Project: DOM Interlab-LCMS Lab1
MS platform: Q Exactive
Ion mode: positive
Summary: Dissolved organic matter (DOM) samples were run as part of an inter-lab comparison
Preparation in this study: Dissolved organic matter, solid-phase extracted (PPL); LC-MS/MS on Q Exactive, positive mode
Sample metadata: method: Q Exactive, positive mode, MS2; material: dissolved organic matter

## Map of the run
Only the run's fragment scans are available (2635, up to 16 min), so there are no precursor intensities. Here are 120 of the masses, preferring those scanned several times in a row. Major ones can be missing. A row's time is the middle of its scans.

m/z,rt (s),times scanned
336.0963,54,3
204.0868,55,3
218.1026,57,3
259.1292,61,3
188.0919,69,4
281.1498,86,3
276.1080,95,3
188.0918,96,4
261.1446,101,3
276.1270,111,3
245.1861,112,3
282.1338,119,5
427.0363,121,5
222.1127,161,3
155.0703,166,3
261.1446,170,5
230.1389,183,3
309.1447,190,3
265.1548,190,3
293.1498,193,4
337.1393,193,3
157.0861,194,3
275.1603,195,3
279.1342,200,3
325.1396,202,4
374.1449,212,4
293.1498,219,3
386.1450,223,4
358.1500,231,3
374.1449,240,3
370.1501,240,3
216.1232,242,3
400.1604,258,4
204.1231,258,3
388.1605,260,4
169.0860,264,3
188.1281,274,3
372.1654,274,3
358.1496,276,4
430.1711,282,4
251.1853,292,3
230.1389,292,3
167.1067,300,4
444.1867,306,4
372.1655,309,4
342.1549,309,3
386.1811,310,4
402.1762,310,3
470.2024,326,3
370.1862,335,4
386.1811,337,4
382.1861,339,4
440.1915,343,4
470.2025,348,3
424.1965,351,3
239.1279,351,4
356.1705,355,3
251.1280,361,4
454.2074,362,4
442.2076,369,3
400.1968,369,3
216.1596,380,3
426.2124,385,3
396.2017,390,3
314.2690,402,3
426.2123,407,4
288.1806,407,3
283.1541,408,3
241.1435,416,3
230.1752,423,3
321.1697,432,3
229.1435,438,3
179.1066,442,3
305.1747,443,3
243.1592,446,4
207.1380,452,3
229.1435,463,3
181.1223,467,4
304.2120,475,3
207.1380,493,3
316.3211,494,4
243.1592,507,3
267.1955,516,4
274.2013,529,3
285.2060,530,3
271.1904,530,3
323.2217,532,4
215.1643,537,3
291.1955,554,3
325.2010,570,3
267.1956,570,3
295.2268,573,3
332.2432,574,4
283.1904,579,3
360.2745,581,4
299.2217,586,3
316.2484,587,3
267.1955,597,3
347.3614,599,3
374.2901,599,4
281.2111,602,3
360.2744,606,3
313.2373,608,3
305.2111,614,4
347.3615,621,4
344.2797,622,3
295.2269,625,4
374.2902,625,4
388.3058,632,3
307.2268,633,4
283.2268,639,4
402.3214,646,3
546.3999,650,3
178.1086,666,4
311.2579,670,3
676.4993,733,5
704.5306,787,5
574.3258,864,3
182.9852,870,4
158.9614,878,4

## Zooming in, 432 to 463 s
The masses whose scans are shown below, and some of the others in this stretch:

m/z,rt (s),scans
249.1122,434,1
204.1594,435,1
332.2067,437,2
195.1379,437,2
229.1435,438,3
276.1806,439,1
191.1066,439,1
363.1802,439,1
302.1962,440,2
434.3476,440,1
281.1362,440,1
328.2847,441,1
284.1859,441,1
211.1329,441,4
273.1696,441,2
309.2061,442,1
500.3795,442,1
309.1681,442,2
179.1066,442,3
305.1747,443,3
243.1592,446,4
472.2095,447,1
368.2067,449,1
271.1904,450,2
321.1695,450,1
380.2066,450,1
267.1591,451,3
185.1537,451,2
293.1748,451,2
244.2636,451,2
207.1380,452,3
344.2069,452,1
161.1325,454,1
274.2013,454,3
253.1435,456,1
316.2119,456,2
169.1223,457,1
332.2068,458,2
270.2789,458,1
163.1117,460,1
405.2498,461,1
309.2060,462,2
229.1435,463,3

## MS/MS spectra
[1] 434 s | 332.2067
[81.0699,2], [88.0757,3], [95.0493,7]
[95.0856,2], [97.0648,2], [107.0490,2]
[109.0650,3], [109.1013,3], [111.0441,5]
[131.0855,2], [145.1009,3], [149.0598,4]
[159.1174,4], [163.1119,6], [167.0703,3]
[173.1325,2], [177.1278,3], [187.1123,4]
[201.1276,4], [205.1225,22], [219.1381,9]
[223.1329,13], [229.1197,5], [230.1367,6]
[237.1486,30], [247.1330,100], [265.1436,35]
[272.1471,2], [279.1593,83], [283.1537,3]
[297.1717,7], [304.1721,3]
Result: Ion C16H30NO6+, likely [M+NH4]+ of C16H26O6; structure open. Estimated probability 0.99.
Peaks: 95.0493 = C6H7O+ | 111.0441 = C6H7O2+ | 159.1174 = C12H15+ | 163.1119 = C11H15O+ | 205.1225 = C13H17O2+ | 219.1381 = C14H19O2+ | 223.1329 = C13H19O3+ | 237.1486 = C14H21O3+ | 247.1330 = C15H19O3+ | 265.1436 = C15H21O4+ | 279.1593 = C16H23O4+ loss of 2 H2O + NH3

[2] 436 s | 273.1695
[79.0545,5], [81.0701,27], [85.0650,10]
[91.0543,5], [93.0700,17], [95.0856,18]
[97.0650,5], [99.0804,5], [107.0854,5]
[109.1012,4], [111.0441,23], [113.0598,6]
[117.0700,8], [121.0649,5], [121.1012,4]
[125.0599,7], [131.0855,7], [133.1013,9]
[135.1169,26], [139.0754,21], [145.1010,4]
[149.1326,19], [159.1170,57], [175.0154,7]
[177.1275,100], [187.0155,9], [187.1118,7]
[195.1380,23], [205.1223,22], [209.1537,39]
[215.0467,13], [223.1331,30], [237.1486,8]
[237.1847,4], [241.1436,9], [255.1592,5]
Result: Ion C14H25O5+, likely [M+H]+ of C14H24O5; structure open. Estimated probability 0.88.
Peaks: 79.0545 = C6H7+ | 81.0701 = C6H9+ | 85.0650 = C5H9O+ | 91.0543 = C7H7+ | 93.0700 = C7H9+ | 95.0856 = C7H11+ | 97.0650 = C6H9O+ | 99.0804 = C6H11O+ | 107.0854 = C8H11+ | 109.1012 = C8H13+ | 111.0441 = C6H7O2+ | 113.0598 = C6H9O2+ | 117.0700 = C9H9+ | 121.0649 = C8H9O+ | 125.0599 = C7H9O2+ | 131.0855 = C10H11+ | 133.1013 = C10H13+ | 135.1169 = C10H15+ | 139.0754 = C8H11O2+ | 145.1010 = C11H13+ | 149.1326 = C11H17+ | 159.1170 = C12H15+ | 177.1275 = C12H17O+ | 187.1118 = C13H15O+ | 195.1380 = C12H19O2+ loss of C2H6O3 | 205.1223 = C13H17O2+ | 209.1537 = C13H21O2+ loss of CH2O2 + H2O | 223.1331 = C13H19O3+ | 237.1486 = C14H21O3+ loss of 2 H2O | 241.1436 = C13H21O4+ loss of CH4O | 255.1592 = C14H23O4+ loss of H2O

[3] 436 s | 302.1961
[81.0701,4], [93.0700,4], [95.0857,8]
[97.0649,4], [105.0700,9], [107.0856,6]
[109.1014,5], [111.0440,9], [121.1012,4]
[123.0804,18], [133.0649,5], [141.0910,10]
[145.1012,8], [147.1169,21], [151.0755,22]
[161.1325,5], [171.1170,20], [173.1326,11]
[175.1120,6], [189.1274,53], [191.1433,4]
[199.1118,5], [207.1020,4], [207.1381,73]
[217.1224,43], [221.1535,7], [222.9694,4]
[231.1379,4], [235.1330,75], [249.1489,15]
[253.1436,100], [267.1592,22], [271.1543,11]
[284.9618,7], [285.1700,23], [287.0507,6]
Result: Ion formula C15H28NO5+; adduct and structure open. Estimated probability 1.00.
Peaks: 81.0701 = C6H9+ | 93.0700 = C7H9+ | 95.0857 = C7H11+ | 97.0649 = C6H9O+ | 105.0700 = C8H9+ | 107.0856 = C8H11+ | 109.1014 = C8H13+ | 111.0440 = C6H7O2+ | 123.0804 = C8H11O+ | 133.0649 = C9H9O+ | 141.0910 = C8H13O2+ | 145.1012 = C11H13+ | 147.1169 = C11H15+ | 151.0755 = C9H11O2+ | 161.1325 = C12H17+ | 171.1170 = C13H15+ | 173.1326 = C13H17+ | 175.1120 = C12H15O+ | 189.1274 = C13H17O+ | 199.1118 = C14H15O+ | 207.1381 = C13H19O2+ | 217.1224 = C14H17O2+ | 221.1535 = C14H21O2+ | 231.1379 = C15H19O2+ | 235.1330 = C14H19O3+ | 249.1489 = C15H21O3+ loss of 2 H2O + NH3 | 253.1436 = C14H21O4+ | 267.1592 = C15H23O4+ loss of H2O + NH3 | 271.1543 = C14H23O5+ loss of CH5N | 285.1700 = C15H25O5+ loss of NH3

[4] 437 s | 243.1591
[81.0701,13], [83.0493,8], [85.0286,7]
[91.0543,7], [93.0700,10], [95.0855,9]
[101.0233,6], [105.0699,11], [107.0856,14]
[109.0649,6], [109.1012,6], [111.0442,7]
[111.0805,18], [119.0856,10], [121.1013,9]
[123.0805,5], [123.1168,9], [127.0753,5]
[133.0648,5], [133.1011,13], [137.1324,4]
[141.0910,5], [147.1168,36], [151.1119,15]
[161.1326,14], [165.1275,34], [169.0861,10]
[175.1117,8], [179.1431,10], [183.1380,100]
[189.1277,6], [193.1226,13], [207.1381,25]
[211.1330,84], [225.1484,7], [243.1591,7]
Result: Ion formula C13H23O4+; adduct and structure open. Estimated probability 1.00.
Peaks: 81.0701 = C6H9+ | 83.0493 = C5H7O+ | 85.0286 = C4H5O2+ | 91.0543 = C7H7+ | 93.0700 = C7H9+ | 95.0855 = C7H11+ | 101.0233 = C4H5O3+ | 105.0699 = C8H9+ | 107.0856 = C8H11+ | 109.0649 = C7H9O+ | 109.1012 = C8H13+ | 111.0442 = C6H7O2+ | 111.0805 = C7H11O+ | 119.0856 = C9H11+ | 123.0805 = C8H11O+ | 123.1168 = C9H15+ | 127.0753 = C7H11O2+ | 133.0648 = C9H9O+ | 133.1011 = C10H13+ | 137.1324 = C10H17+ | 141.0910 = C8H13O2+ | 147.1168 = C11H15+ | 151.1119 = C10H15O+ loss of C3H8O3 | 161.1326 = C12H17+ | 165.1275 = C11H17O+ loss of C2H6O3 | 169.0861 = C9H13O3+ loss of C4H10O | 175.1117 = C12H15O+ | 179.1431 = C12H19O+ loss of CH2O2 + H2O | 183.1380 = C11H19O2+ loss of C2H4O2 | 189.1277 = C13H17O+ loss of 3 H2O | 193.1226 = C12H17O2+ | 207.1381 = C13H19O2+ loss of 2 H2O | 211.1330 = C12H19O3+ loss of CH4O | 225.1484 = C13H21O3+ loss of H2O | 243.1591 = C13H23O4+ precursor

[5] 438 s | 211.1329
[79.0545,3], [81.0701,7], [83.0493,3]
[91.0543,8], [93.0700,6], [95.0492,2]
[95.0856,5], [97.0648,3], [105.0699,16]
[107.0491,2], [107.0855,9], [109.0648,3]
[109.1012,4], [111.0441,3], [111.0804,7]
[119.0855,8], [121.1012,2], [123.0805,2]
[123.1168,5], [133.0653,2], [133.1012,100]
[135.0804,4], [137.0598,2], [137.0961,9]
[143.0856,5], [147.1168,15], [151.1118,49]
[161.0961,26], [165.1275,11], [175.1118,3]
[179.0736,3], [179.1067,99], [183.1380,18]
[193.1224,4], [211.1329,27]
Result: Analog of Methyl jasmonate (CCC=CCC1C(=O)CCC1CC(=O)OC); mass difference -14.0157, -CH2. Likely C12H18O3, observed as [M+H]+. Reads as one CH2 fewer (demethylated form or lower homolog). The link is tentative.
Peaks: 79.0545 = C6H7+ | 81.0701 = C6H9+ | 83.0493 = C5H7O+ | 91.0543 = C7H7+ | 93.0700 = C7H9+ | 95.0492 = C6H7O+ | 95.0856 = C7H11+ | 97.0648 = C6H9O+ | 105.0699 = C8H9+ | 107.0855 = C8H11+ | 109.0648 = C7H9O+ | 109.1012 = C8H13+ | 111.0804 = C7H11O+ | 119.0855 = C9H11+ loss of C3H8O3 | 123.0805 = C8H11O+ loss of C4H8O2 | 123.1168 = C9H15+ loss of C3H4O3 | 133.1012 = C10H13+ loss of C2H6O3 | 135.0804 = C9H11O+ loss of C3H8O2 | 137.0598 = C8H9O2+ loss of C4H10O | 137.0961 = C9H13O+ loss of C3H6O2 | 147.1168 = C11H15+ loss of CH2O2 + H2O | 151.1118 = C10H15O+ loss of C2H4O2 | 161.0961 = C11H13O+ | 165.1275 = C11H17O+ loss of CH2O2 | 175.1118 = C12H15O+ loss of 2 H2O | 179.1067 = C11H15O2+ loss of CH4O | 193.1224 = C12H17O2+ loss of H2O | 211.1329 = C12H19O3+ precursor

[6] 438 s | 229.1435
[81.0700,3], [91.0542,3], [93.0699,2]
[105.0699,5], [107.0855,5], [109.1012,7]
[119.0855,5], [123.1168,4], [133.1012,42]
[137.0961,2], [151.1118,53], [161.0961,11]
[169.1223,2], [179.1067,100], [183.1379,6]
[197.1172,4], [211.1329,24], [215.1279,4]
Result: Ion formula C12H21O4+; adduct and structure open. Estimated probability 1.00.
Peaks: 105.0699 = C8H9+ | 107.0855 = C8H11+ | 109.1012 = C8H13+ | 119.0855 = C9H11+ | 133.1012 = C10H13+ | 151.1118 = C10H15O+ loss of C2H6O3 | 161.0961 = C11H13O+ | 179.1067 = C11H15O2+ | 183.1379 = C11H19O2+ loss of CH2O2 | 197.1172 = C11H17O3+ loss of CH4O | 211.1329 = C12H19O3+ loss of H2O

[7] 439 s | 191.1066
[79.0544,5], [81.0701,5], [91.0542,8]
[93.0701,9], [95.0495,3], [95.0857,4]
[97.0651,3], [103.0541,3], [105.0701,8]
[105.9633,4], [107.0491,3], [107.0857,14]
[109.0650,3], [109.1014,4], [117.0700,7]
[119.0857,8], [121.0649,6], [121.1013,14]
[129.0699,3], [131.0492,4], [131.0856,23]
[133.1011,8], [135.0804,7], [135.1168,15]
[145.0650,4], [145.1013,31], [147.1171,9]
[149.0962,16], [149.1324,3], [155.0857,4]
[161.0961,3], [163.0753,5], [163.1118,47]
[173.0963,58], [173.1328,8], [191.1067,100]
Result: Ion formula C12H15O2+; adduct and structure open. Estimated probability 1.00.
Peaks: 79.0544 = C6H7+ | 81.0701 = C6H9+ | 91.0542 = C7H7+ | 93.0701 = C7H9+ loss of C5H6O2 | 95.0495 = C6H7O+ loss of C6H8O | 95.0857 = C7H11+ loss of C5H4O2 | 97.0651 = C6H9O+ loss of C6H6O | 103.0541 = C8H7+ loss of C4H8O2 | 105.0701 = C8H9+ loss of C4H6O2 | 107.0491 = C7H7O+ loss of C5H8O | 107.0857 = C8H11+ loss of C4H4O2 | 109.0650 = C7H9O+ loss of C5H6O | 109.1014 = C8H13+ loss of C4H2O2 | 117.0700 = C9H9+ loss of C3H6O2 | 119.0857 = C9H11+ loss of C3H4O2 | 121.0649 = C8H9O+ loss of C4H6O | 129.0699 = C10H9+ loss of C2H6O2 | 131.0492 = C9H7O+ loss of C3H8O | 131.0856 = C10H11+ loss of C2H4O2 | 133.1011 = C10H13+ loss of C2H2O2 | 135.0804 = C9H11O+ loss of C3H4O | 135.1168 = C10H15+ loss of C2O2 | 145.0650 = C10H9O+ loss of C2H6O | 145.1013 = C11H13+ loss of CH2O2 | 147.1171 = C11H15+ loss of CO2 | 149.0962 = C10H13O+ loss of C2H2O | 155.0857 = C12H11+ loss of 2 H2O | 161.0961 = C11H13O+ loss of CH2O | 163.0753 = C10H11O2+ loss of C2H4 | 163.1118 = C11H15O+ loss of CO | 173.0963 = C12H13O+ loss of H2O | 191.1067 = C12H15O2+ precursor

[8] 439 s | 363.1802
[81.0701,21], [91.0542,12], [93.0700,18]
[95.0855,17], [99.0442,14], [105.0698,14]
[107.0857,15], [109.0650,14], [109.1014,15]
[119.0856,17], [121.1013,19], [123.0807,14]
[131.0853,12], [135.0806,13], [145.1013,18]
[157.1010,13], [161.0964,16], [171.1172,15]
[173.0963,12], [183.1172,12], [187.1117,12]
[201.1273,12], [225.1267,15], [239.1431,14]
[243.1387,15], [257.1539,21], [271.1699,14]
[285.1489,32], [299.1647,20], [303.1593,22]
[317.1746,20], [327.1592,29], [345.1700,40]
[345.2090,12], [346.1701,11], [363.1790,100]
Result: Ion C20H27O6+, likely [M+H]+ of C20H26O6; structure open. Estimated probability 0.92.
Peaks: 81.0701 = C6H9+ | 91.0542 = C7H7+ | 93.0700 = C7H9+ | 95.0855 = C7H11+ | 99.0442 = C5H7O2+ | 105.0698 = C8H9+ | 107.0857 = C8H11+ | 109.0650 = C7H9O+ | 109.1014 = C8H13+ | 119.0856 = C9H11+ | 123.0807 = C8H11O+ | 131.0853 = C10H11+ | 135.0806 = C9H11O+ | 145.1013 = C11H13+ | 157.1010 = C12H13+ | 161.0964 = C11H13O+ | 171.1172 = C13H15+ | 173.0963 = C12H13O+ | 183.1172 = C14H15+ | 187.1117 = C13H15O+ | 201.1273 = C14H17O+ | 225.1267 = C16H17O+ | 239.1431 = C17H19O+ | 243.1387 = C16H19O2+ | 257.1539 = C17H21O2+ | 271.1699 = C18H23O2+ loss of C2H4O4 | 285.1489 = C18H21O3+ loss of C2H6O3 | 299.1647 = C19H23O3+ loss of CH2O2 + H2O | 303.1593 = C18H23O4+ loss of C2H4O2 | 317.1746 = C19H25O4+ loss of CH2O2 | 327.1592 = C20H23O4+ loss of 2 H2O | 345.1700 = C20H25O5+ loss of H2O | 363.1790 = C20H27O6+ precursor

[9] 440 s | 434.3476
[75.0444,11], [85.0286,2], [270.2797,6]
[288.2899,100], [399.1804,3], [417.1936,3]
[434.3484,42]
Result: Ion formula C23H48NO6+; adduct and structure open. Estimated probability 0.96.
Peaks: 75.0444 = C3H7O2+ | 270.2797 = C17H36NO+ | 288.2899 = C17H38NO2+ | 434.3484 = C23H48NO6+ precursor

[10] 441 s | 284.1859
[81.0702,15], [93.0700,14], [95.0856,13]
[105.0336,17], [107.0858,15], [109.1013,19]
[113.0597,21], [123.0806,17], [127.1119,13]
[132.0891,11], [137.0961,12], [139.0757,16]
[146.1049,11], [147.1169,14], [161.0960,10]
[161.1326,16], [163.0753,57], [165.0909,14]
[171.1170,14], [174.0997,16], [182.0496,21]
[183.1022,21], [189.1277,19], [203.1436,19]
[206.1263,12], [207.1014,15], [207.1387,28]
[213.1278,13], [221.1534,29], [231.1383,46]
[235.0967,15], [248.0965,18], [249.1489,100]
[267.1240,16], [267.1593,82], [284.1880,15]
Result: Ion C15H26NO4+, likely [M+NH4]+ of C15H22O4; structure open. Estimated probability 0.94.
Peaks: 81.0702 = C6H9+ | 93.0700 = C7H9+ | 95.0856 = C7H11+ | 105.0336 = C7H5O+ | 107.0858 = C8H11+ | 109.1013 = C8H13+ | 113.0597 = C6H9O2+ | 123.0806 = C8H11O+ | 127.1119 = C8H15O+ | 137.0961 = C9H13O+ | 139.0757 = C8H11O2+ | 147.1169 = C11H15+ | 161.1326 = C12H17+ | 165.0909 = C10H13O2+ | 171.1170 = C13H15+ | 183.1022 = C10H15O3+ | 189.1277 = C13H17O+ | 203.1436 = C14H19O+ | 207.1014 = C12H15O3+ | 207.1387 = C13H19O2+ loss of C2H7NO2 | 213.1278 = C15H17O+ | 221.1534 = C14H21O2+ loss of CH5NO2 | 231.1383 = C15H19O2+ loss of 2 H2O + NH3 | 249.1489 = C15H21O3+ loss of H2O + NH3 | 267.1593 = C15H23O4+ loss of NH3 | 284.1880 = C15H26NO4+ precursor

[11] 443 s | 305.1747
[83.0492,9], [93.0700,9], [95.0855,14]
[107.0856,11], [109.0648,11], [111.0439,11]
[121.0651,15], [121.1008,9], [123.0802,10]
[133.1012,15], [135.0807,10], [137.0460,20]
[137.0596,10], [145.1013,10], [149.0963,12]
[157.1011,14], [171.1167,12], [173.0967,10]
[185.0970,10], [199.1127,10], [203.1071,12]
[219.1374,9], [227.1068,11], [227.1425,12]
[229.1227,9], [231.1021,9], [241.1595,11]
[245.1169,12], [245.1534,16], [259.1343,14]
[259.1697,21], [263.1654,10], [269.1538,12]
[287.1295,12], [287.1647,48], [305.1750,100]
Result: Ion formula C18H25O4+; adduct and structure open. Estimated probability 1.00.
Peaks: 83.0492 = C5H7O+ | 93.0700 = C7H9+ | 95.0855 = C7H11+ | 107.0856 = C8H11+ | 109.0648 = C7H9O+ | 111.0439 = C6H7O2+ | 121.0651 = C8H9O+ | 123.0802 = C8H11O+ | 133.1012 = C10H13+ | 135.0807 = C9H11O+ | 137.0596 = C8H9O2+ | 145.1013 = C11H13+ | 149.0963 = C10H13O+ | 157.1011 = C12H13+ | 171.1167 = C13H15+ | 173.0967 = C12H13O+ | 185.0970 = C13H13O+ | 199.1127 = C14H15O+ | 203.1071 = C13H15O2+ | 219.1374 = C14H19O2+ loss of C4H6O2 | 227.1068 = C15H15O2+ | 227.1425 = C16H19O+ loss of C2H6O3 | 229.1227 = C15H17O2+ loss of C3H8O2 | 231.1021 = C14H15O3+ loss of C4H10O | 241.1595 = C17H21O+ loss of CH2O2 + H2O | 245.1169 = C15H17O3+ loss of C3H8O | 245.1534 = C16H21O2+ loss of C2H4O2 | 259.1697 = C17H23O2+ loss of CH2O2 | 269.1538 = C18H21O2+ loss of 2 H2O | 287.1647 = C18H23O3+ loss of H2O | 305.1750 = C18H25O4+ precursor

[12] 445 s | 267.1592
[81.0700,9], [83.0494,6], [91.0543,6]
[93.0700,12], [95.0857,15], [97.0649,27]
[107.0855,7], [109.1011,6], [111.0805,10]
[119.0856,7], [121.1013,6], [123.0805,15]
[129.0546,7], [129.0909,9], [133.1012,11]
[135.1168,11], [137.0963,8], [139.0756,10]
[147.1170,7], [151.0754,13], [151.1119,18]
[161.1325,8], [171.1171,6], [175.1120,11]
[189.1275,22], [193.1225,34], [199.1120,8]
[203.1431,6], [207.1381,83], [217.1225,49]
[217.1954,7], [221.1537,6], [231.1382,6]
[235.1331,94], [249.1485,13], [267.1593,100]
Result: Ion formula C15H23O4+; adduct and structure open. Estimated probability 1.00.
Peaks: 81.0700 = C6H9+ | 83.0494 = C5H7O+ | 91.0543 = C7H7+ | 93.0700 = C7H9+ | 95.0857 = C7H11+ | 97.0649 = C6H9O+ | 107.0855 = C8H11+ | 109.1011 = C8H13+ | 111.0805 = C7H11O+ | 119.0856 = C9H11+ | 123.0805 = C8H11O+ | 129.0546 = C6H9O3+ | 129.0909 = C7H13O2+ | 133.1012 = C10H13+ | 135.1168 = C10H15+ | 137.0963 = C9H13O+ | 139.0756 = C8H11O2+ | 147.1170 = C11H15+ | 151.0754 = C9H11O2+ | 151.1119 = C10H15O+ | 161.1325 = C12H17+ | 171.1171 = C13H15+ | 175.1120 = C12H15O+ loss of C3H8O3 | 189.1275 = C13H17O+ loss of C2H6O3 | 193.1225 = C12H17O2+ loss of C3H6O2 | 199.1120 = C14H15O+ | 203.1431 = C14H19O+ loss of CH2O2 + H2O | 207.1381 = C13H19O2+ loss of C2H4O2 | 217.1225 = C14H17O2+ | 221.1537 = C14H21O2+ loss of CH2O2 | 231.1382 = C15H19O2+ loss of 2 H2O | 235.1331 = C14H19O3+ loss of CH4O | 249.1485 = C15H21O3+ loss of H2O | 267.1593 = C15H23O4+ precursor

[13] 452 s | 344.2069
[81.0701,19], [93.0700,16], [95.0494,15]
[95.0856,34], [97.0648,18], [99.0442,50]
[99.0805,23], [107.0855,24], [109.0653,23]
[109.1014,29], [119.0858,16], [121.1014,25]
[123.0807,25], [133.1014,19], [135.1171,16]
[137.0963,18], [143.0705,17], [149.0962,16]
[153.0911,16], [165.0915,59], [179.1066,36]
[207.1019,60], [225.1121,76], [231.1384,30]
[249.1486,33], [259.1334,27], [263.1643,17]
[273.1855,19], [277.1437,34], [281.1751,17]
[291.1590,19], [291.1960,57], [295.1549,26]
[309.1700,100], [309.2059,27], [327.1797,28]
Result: Tentative composition C17H30NO6+. The call may need more than this one scan. Estimated probability 0.77.
Peaks: 81.0701 = C6H9+ | 93.0700 = C7H9+ | 95.0494 = C6H7O+ | 95.0856 = C7H11+ | 97.0648 = C6H9O+ | 99.0442 = C5H7O2+ | 99.0805 = C6H11O+ | 107.0855 = C8H11+ | 109.0653 = C7H9O+ | 109.1014 = C8H13+ | 119.0858 = C9H11+ | 123.0807 = C8H11O+ | 133.1014 = C10H13+ | 135.1171 = C10H15+ | 137.0963 = C9H13O+ | 143.0705 = C7H11O3+ | 149.0962 = C10H13O+ | 153.0911 = C9H13O2+ | 165.0915 = C10H13O2+ | 179.1066 = C11H15O2+ | 225.1121 = C12H17O4+ | 231.1384 = C15H19O2+ | 249.1486 = C15H21O3+ | 259.1334 = C16H19O3+ | 263.1643 = C16H23O3+ | 277.1437 = C16H21O4+ | 281.1751 = C16H25O4+ loss of CH5NO2 | 291.1590 = C17H23O4+ loss of 2 H2O + NH3 | 295.1549 = C16H23O5+ | 309.1700 = C17H25O5+ loss of H2O + NH3 | 327.1797 = C17H27O6+ loss of NH3

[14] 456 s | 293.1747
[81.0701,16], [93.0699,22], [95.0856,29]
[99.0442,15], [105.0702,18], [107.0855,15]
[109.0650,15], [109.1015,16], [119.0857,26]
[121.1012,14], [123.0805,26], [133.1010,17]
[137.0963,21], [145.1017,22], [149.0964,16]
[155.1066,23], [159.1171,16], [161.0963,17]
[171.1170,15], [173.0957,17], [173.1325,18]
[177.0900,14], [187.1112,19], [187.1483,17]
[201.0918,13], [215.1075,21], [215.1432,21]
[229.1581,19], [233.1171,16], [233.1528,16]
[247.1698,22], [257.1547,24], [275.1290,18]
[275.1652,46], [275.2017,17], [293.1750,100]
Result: Tentative composition C17H25O4+. A better scan would help confirm this. Estimated probability 0.89.
Peaks: 81.0701 = C6H9+ | 93.0699 = C7H9+ | 95.0856 = C7H11+ | 99.0442 = C5H7O2+ | 105.0702 = C8H9+ | 107.0855 = C8H11+ | 109.0650 = C7H9O+ | 109.1015 = C8H13+ | 119.0857 = C9H11+ | 123.0805 = C8H11O+ | 133.1010 = C10H13+ | 137.0963 = C9H13O+ | 145.1017 = C11H13+ | 149.0964 = C10H13O+ | 155.1066 = C9H15O2+ | 159.1171 = C12H15+ | 161.0963 = C11H13O+ | 171.1170 = C13H15+ | 173.0957 = C12H13O+ | 173.1325 = C13H17+ | 187.1112 = C13H15O+ | 187.1483 = C14H19+ | 215.1075 = C14H15O2+ | 215.1432 = C15H19O+ loss of C2H6O3 | 229.1581 = C16H21O+ loss of CH2O2 + H2O | 233.1171 = C14H17O3+ loss of C3H8O | 247.1698 = C16H23O2+ loss of CH2O2 | 257.1547 = C17H21O2+ loss of 2 H2O | 275.1652 = C17H23O3+ loss of H2O | 293.1750 = C17H25O4+ precursor

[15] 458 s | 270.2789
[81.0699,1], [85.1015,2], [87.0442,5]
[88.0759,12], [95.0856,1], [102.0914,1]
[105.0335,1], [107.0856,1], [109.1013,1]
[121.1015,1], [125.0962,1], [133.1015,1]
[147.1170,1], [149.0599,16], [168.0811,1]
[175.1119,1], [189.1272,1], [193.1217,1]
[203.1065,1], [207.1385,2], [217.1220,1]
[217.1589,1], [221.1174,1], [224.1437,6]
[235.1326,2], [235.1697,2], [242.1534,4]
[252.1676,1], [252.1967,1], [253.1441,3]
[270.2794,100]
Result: Low-mass fragments fit 88.0759 C4H10NO+, 85.1015 C6H13+.

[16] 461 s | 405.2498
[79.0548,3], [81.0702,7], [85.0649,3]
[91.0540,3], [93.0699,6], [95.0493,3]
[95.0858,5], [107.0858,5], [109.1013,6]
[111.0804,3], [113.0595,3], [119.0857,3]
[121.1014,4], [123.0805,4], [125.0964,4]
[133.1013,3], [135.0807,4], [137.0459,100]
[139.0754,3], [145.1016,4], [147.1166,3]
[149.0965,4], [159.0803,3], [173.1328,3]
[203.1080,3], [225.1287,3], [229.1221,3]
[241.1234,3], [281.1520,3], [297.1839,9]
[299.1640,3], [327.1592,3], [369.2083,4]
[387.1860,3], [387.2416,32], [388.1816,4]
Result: Ion C21H33N4O4+, likely [M+H]+ of C21H32N4O4; structure open. A better scan would help confirm this. Estimated probability 0.74.
Peaks: 81.0702 = C6H9+ | 93.0699 = C7H9+ | 95.0858 = C7H11+ | 107.0858 = C8H11+ | 109.1013 = C8H13+ | 123.0805 = C8H11O+ | 137.0459 = C5H5N4O+ | 145.1016 = C11H13+

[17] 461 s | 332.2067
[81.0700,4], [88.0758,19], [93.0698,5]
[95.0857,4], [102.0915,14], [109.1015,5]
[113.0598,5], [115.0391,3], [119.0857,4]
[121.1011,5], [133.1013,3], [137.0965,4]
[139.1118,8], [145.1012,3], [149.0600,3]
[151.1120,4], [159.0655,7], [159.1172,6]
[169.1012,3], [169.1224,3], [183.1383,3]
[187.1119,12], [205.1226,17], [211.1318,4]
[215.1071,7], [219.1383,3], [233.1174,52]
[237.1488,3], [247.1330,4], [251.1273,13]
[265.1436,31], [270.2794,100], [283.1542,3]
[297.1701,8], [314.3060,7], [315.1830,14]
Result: Ion C16H30NO6+, likely [M+NH4]+ of C16H26O6; structure open. Estimated probability 0.98.
Peaks: 93.0698 = C7H9+ | 95.0857 = C7H11+ | 109.1015 = C8H13+ | 113.0598 = C6H9O2+ | 137.0965 = C9H13O+ | 139.1118 = C9H15O+ | 151.1120 = C10H15O+ | 159.0655 = C7H11O4+ | 159.1172 = C12H15+ | 187.1119 = C13H15O+ | 205.1226 = C13H17O2+ | 215.1071 = C14H15O2+ | 233.1174 = C14H17O3+ | 247.1330 = C15H19O3+ | 251.1273 = C14H19O4+ | 265.1436 = C15H21O4+ | 297.1701 = C16H25O5+ loss of H2O + NH3

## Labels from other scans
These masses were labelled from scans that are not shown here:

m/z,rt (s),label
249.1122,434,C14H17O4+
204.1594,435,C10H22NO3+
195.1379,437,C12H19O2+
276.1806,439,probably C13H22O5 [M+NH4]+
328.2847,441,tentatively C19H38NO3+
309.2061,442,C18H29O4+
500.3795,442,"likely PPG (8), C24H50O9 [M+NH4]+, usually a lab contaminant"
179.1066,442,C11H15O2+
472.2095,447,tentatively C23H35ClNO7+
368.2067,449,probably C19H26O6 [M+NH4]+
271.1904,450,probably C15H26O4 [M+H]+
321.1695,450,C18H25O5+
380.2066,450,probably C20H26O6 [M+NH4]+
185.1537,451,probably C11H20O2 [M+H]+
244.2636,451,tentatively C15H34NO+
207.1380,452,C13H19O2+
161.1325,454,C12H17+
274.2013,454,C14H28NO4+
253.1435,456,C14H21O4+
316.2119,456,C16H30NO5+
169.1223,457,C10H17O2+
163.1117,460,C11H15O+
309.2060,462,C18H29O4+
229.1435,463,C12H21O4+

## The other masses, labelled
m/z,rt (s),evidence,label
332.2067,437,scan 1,probably C16H26O6 [M+NH4]+
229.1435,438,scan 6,C12H21O4+
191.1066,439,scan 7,C12H15O2+
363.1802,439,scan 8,probably C20H26O6 [M+H]+
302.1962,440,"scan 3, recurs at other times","C15H28NO5+ (perhaps background, or a peak's tail)"
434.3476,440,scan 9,C23H48NO6+
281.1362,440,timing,probably [M+Na]+ of the molecule that gives 276.1806 (C13H22O5)
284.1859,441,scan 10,probably C15H22O4 [M+NH4]+
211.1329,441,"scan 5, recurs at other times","probably C12H18O3 [M+H]+ (perhaps background, or a peak's tail)"
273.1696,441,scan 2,probably C14H24O5 [M+H]+
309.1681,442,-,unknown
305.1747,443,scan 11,C18H25O4+
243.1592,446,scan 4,C13H23O4+
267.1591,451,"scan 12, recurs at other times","C15H23O4+ (perhaps background, or a peak's tail)"
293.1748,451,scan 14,tentatively C17H25O4+
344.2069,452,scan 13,tentatively C17H30NO6+
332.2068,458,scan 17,probably C16H26O6 [M+NH4]+
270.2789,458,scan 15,unknown
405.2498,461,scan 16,probably C21H32N4O4 [M+H]+

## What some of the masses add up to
- At 439 s, 2 masses probably come from one molecule, C13H22O5: 276.1806 [M+NH4]+ and 281.1362 [M+Na]+.